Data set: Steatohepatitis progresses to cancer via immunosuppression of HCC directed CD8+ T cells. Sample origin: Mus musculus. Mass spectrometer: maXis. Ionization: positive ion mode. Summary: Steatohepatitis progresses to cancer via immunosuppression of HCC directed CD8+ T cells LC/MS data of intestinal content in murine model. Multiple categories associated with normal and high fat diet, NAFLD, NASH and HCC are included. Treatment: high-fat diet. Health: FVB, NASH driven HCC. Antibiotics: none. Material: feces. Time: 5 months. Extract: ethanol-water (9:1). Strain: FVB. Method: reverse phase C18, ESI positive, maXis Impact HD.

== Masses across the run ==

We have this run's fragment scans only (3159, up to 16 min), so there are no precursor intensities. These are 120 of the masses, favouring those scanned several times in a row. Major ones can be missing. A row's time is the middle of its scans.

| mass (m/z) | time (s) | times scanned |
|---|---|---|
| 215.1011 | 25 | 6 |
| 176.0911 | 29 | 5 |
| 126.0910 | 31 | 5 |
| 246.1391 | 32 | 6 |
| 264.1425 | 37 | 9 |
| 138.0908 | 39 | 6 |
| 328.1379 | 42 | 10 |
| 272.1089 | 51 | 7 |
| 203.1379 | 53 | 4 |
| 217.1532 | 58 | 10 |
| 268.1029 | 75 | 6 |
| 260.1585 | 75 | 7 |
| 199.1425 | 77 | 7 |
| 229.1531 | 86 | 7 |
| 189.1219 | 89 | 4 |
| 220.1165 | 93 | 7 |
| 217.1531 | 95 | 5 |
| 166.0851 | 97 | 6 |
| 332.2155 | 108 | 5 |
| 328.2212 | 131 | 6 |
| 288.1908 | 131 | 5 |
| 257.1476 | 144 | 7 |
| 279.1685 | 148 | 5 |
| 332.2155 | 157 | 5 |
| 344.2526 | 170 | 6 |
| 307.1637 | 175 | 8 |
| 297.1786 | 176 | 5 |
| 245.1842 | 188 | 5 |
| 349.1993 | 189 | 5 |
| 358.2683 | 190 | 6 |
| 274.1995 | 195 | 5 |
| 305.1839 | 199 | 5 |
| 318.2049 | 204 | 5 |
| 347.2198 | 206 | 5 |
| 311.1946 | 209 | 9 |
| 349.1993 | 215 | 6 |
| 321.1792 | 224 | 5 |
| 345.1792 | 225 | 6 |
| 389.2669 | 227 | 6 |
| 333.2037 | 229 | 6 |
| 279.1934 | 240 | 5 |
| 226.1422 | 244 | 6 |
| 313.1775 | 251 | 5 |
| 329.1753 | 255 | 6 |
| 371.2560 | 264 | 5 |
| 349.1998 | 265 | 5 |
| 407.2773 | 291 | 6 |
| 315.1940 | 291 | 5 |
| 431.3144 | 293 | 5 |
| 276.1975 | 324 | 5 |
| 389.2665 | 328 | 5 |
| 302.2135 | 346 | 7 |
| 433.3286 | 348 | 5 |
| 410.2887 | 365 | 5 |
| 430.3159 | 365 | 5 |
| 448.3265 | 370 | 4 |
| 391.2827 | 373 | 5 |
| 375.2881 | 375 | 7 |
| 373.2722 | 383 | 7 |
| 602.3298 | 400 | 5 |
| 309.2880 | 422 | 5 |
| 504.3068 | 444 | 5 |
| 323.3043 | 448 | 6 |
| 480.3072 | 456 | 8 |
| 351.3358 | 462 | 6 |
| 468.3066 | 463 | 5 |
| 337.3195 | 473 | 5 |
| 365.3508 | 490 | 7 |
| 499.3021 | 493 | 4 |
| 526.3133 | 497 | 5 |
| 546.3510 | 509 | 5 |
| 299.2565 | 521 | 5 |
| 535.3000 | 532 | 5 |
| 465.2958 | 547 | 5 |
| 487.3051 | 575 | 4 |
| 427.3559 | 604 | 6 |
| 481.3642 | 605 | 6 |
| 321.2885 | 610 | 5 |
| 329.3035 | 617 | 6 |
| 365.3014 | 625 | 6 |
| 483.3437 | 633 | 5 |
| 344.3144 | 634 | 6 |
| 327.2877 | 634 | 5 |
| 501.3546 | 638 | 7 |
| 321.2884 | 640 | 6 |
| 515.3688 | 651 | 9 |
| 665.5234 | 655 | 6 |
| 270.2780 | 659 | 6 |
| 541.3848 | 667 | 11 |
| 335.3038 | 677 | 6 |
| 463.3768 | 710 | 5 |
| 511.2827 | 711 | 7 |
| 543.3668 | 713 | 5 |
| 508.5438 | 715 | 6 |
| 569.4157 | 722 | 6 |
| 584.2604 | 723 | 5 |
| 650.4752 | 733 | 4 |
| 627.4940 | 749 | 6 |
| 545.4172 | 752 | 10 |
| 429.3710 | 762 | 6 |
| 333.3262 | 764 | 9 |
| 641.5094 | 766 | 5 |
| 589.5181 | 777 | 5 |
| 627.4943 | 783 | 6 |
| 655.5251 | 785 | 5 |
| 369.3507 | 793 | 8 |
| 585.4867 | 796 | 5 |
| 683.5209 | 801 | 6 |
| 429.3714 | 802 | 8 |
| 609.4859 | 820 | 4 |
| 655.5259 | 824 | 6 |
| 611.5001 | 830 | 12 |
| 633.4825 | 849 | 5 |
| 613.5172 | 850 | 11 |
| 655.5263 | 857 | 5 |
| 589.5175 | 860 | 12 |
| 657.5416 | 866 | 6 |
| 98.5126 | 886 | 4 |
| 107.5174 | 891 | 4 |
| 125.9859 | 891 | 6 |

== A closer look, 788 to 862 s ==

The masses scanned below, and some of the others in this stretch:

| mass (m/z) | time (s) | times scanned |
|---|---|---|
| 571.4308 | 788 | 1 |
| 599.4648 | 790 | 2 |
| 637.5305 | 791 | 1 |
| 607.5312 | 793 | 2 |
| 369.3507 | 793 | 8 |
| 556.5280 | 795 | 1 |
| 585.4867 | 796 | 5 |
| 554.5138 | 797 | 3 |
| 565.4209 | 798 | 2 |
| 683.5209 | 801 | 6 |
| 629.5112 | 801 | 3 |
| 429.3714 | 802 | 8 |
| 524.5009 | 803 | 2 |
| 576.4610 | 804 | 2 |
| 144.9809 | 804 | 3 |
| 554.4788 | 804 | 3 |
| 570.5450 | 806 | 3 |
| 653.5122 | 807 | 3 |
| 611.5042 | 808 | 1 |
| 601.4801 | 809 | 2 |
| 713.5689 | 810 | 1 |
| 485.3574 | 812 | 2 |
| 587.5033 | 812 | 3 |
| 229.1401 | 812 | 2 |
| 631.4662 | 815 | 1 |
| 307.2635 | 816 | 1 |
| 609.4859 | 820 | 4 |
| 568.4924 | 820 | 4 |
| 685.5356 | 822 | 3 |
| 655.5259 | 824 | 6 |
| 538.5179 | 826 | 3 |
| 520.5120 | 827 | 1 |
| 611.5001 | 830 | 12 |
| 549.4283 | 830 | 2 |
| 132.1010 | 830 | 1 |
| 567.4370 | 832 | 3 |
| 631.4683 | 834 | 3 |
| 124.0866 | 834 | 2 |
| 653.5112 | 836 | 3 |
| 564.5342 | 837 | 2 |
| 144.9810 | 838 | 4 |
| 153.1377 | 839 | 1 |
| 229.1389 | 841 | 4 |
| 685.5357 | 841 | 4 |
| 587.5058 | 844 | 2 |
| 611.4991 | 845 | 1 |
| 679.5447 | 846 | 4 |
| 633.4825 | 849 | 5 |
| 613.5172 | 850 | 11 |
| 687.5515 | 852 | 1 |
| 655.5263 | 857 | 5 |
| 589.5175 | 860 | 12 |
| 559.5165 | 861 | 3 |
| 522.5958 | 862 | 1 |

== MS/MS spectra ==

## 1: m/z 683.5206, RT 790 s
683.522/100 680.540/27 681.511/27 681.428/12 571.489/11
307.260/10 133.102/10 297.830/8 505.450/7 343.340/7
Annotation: Best ion formula, uncertain: C43H71O6+. A better scan would help confirm this.

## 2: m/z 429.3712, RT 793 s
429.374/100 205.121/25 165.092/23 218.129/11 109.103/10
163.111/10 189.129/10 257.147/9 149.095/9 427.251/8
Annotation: Best ion formula, uncertain: C29H49O2+. (p = 0.81).
Peak formulas, by exact mass:
429.374: C29H49O2+ (precursor)
205.121: C13H17O2+
165.092: C10H13O2+
163.111: C11H15O+
149.095: C10H13O+

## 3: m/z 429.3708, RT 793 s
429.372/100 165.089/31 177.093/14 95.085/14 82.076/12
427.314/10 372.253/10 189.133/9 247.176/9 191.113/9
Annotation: Best ion formula, uncertain: C29H49O2+.

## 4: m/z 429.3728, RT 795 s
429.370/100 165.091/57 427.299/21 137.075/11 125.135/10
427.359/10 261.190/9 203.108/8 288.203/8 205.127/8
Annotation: The ion is C29H49O2+. A better scan would help confirm this.

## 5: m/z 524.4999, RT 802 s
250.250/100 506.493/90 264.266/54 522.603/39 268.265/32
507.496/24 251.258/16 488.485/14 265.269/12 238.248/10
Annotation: Lipid: Cer 33:1;O2 (C33H65NO3, [M+H]+).
Peak formulas, by exact mass:
506.493: C33H64NO2+ (H2O lost)
488.485: C33H62NO+ (2 H2O lost)
268.265: C17H34NO+
264.266: C18H34N+
250.250: C17H32N+

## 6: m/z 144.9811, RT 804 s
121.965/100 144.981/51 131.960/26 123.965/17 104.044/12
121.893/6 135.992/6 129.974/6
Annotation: Likely inorganic or metal-containing ion. (p = 0.80)

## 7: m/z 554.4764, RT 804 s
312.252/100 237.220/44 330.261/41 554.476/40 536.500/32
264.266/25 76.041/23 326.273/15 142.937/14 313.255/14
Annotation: [M+H]+ of C33H63NO5; a weak lead is CC(C)CCCCCCCCCCCC(=O)OC(CCCCCCCCCCC(C)C)CC(=O)NCC(=O)O or something close to it. (p = 0.52).
Peak formulas, by exact mass:
554.476: C33H64NO5+ (precursor)
330.261: C18H36NO4+
312.252: C18H34NO3+
264.266: C18H34N+
237.220: C16H29O+
Ranked candidates for C33H63NO5 [M+H]+:
CC(C)CCCCCCCCCCCC(=O)OC(CCCCCCCCCCC(C)C)CC(=O)NCC(=O)O: 0.15
Topostin B-553, CCCCCCCCCCCCCC(CC(=O)NCC(=O)O)OC(=O)CCCCCCCCCCCC(C)C: 0.10
none of these: 0.75

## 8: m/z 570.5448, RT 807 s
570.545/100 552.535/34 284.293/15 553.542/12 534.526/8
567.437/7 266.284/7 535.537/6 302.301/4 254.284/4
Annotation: Lipid Cer 35:0;O3 (C35H71NO4, [M+H]+); chains and positions are not fixed. (p = 0.94).
Peak formulas, by exact mass:
570.545: C35H72NO4+ (precursor)
552.535: C35H70NO3+ (H2O lost)
534.526: C35H68NO2+ (2 H2O lost)
284.293: C18H38NO+
266.284: C18H36N+
254.284: C17H36N+

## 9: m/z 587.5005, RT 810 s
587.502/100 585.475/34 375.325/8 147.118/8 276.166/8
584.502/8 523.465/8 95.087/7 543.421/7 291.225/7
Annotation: Best ion formula, uncertain: C38H67O4+. A better scan would help confirm this.

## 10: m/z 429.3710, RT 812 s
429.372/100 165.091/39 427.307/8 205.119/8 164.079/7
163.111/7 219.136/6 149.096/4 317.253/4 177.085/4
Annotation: The ion is C29H49O2+. A better scan would help confirm this. (p = 0.97).
Peak formulas, by exact mass:
429.372: C29H49O2+ (precursor)
219.136: C14H19O2+
165.091: C10H13O2+
163.111: C11H15O+
149.096: C10H13O+

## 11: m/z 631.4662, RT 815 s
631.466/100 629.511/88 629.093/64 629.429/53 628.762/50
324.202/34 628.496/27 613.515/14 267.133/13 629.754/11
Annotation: Best ion formula, uncertain: C40H64NaO4+. This ion alone may not settle the call. Some main peaks are unassigned, so the spectrum may be mixed.

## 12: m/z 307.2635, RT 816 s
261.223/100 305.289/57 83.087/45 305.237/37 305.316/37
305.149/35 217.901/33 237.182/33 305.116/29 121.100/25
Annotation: Best ion formula, uncertain: C20H35O2+. A better scan would help confirm this. Some main peaks are unassigned, so the spectrum may be mixed.

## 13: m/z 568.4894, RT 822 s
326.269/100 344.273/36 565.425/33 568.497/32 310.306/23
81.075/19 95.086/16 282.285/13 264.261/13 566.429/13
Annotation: Best ion formula, uncertain: C34H66NO5+.

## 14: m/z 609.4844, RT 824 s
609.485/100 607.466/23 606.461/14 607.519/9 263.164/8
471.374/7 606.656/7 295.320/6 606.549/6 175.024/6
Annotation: Best ion formula, uncertain: C40H65O4+. A better scan would help confirm this.

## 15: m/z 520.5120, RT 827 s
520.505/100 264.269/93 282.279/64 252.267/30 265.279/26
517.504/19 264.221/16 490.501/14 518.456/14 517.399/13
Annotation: Precursor loses CH2O to 490.501.

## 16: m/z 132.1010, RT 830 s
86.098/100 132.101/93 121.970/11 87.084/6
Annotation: The ion is C6H14NO2+. A better scan would help confirm this.

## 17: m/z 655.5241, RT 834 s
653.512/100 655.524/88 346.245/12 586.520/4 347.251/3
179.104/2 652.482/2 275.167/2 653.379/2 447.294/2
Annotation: Likely inorganic or metal-containing ion. A better scan would help confirm this. (p = 0.77)

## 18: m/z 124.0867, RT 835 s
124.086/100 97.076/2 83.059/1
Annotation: The ion is C6H10N3+. A better scan would help confirm this. (p = 0.97).
Peak formulas, by exact mass:
124.086: C6H10N3+ (precursor)
97.076: C5H9N2+ (HCN lost)
83.059: C4H7N2+ (C2H3N lost)

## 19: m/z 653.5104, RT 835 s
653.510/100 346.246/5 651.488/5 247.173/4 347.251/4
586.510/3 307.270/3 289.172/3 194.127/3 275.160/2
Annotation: Best ion formula, uncertain: C40H70NaO5+. This ion alone may not settle the call.

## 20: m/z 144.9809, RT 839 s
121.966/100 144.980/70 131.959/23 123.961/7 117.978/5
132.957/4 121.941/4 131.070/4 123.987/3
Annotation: Likely inorganic or metal-containing ion. (p = 0.80)

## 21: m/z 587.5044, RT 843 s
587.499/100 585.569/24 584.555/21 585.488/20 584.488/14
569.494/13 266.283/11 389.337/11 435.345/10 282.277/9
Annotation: Best ion formula, uncertain: C38H67O4+. A better scan would help confirm this.

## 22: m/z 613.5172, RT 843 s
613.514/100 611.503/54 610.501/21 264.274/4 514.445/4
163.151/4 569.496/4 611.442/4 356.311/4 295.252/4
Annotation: Best ion formula, uncertain: C40H69O4+. A better scan would help confirm this.

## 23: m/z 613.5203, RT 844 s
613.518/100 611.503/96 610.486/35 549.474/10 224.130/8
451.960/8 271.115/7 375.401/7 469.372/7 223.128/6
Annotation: Best ion formula, uncertain: C40H69O4+. A better scan would help confirm this.

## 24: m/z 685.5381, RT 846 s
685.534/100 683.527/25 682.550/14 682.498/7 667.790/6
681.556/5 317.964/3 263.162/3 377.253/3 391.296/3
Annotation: No annotation.

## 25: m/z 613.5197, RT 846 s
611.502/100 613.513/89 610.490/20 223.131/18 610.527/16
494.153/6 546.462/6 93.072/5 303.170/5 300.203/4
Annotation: Best ion formula, uncertain: C40H69O4+. A better scan would help confirm this.

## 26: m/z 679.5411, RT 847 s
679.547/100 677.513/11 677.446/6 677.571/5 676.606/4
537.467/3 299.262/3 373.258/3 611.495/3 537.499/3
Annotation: Unassigned.

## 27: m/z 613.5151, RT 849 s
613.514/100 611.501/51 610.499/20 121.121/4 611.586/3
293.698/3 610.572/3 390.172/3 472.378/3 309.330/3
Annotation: Best ion formula, uncertain: C40H69O4+.

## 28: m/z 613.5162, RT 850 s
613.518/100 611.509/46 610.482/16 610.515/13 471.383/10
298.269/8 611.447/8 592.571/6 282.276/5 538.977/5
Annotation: Best ion formula, uncertain: C40H69O4+. A better scan would help confirm this.

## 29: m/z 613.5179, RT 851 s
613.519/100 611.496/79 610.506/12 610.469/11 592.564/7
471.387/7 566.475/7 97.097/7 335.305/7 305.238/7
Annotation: Best ion formula, uncertain: C40H69O4+. A better scan would help confirm this.

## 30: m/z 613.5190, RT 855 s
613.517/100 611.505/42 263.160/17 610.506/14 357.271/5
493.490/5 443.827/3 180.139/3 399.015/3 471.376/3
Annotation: Best ion formula, uncertain: C40H69O4+. A better scan would help confirm this.

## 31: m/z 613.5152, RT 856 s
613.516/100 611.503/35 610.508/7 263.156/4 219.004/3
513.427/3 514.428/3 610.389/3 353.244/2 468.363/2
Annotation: Best ion formula, uncertain: C40H69O4+. A better scan would help confirm this.

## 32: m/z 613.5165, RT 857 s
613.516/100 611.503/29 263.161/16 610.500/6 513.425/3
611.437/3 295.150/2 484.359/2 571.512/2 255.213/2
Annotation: Best ion formula, uncertain: C40H69O4+. A better scan would help confirm this.

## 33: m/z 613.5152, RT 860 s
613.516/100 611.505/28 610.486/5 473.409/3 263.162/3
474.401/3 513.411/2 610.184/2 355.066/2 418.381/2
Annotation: Best ion formula, uncertain: C40H69O4+. A better scan would help confirm this.

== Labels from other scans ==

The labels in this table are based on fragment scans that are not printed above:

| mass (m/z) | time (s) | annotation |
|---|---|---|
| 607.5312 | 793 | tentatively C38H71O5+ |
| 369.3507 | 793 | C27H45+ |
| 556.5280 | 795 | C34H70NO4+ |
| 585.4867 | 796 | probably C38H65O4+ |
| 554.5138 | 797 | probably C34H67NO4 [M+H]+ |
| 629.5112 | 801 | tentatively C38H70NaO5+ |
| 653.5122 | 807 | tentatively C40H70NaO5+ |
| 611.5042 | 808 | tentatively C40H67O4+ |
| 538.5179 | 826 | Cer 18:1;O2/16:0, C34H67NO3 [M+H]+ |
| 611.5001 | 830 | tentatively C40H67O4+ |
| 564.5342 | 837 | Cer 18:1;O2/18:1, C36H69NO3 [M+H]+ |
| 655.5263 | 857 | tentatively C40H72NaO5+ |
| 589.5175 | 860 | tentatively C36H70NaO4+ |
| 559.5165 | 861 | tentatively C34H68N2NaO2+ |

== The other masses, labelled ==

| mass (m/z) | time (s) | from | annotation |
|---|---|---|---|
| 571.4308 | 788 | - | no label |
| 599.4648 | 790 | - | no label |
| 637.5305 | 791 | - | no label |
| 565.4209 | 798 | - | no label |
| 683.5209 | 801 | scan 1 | tentatively C43H71O6+ |
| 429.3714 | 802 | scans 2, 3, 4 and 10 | tentatively C29H49O2+ |
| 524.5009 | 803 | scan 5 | Cer 33:1;O2, C33H65NO3 [M+H]+ |
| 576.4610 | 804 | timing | probably [M+Na]+ of the molecule that gives 554.4788 (C33H63NO5) |
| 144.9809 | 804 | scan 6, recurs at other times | probably an inorganic or metal-containing ion (perhaps background, or a peak's tail) |
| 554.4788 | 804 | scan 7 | tentatively CC(C)CCCCCCCCCCCC(=O)OC(CCCCCCCCCCC(C)C)CC(=O)NCC(=O)O or an isomer, C33H63NO5 [M+H]+ |
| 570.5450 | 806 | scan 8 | Cer 35:0;O3, C35H71NO4 [M+H]+ |
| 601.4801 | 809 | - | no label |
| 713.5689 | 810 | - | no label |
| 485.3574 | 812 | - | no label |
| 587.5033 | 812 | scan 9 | tentatively C38H67O4+ |
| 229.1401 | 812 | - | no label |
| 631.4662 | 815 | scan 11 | tentatively C40H64NaO4+ (the spectrum may be mixed) |
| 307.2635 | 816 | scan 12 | tentatively C20H35O2+ (the spectrum may be mixed) |
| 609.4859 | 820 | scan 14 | tentatively C40H65O4+ |
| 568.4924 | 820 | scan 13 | tentatively C34H66NO5+ |
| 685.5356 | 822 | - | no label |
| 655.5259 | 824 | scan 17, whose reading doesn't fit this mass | no label |
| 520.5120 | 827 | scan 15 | no label |
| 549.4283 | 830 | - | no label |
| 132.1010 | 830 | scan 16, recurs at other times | probably C6H14NO2+ (perhaps background, or a peak's tail) |
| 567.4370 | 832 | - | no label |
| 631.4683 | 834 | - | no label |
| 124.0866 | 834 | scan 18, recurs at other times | probably C6H10N3+ (perhaps background, or a peak's tail) |
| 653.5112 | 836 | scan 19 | tentatively C40H70NaO5+ |
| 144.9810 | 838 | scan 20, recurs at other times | probably an inorganic or metal-containing ion (perhaps background, or a peak's tail) |
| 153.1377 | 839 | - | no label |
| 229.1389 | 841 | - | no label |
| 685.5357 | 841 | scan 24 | no label |
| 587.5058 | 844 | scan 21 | tentatively C38H67O4+ |
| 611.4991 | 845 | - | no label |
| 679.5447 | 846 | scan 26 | no label |
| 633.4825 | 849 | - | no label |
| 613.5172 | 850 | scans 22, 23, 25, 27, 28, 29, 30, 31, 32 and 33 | tentatively C40H69O4+ |
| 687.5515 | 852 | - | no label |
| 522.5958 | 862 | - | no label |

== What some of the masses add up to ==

- At 804 s, 2 masses probably come from one molecule, tentatively CC(C)CCCCCCCCCCCC(=O)OC(CCCCCCCCCCC(C)C)CC(=O)NCC(=O)O or an isomer (C33H63NO5): 554.4788 [M+H]+ and 576.4610 [M+Na]+.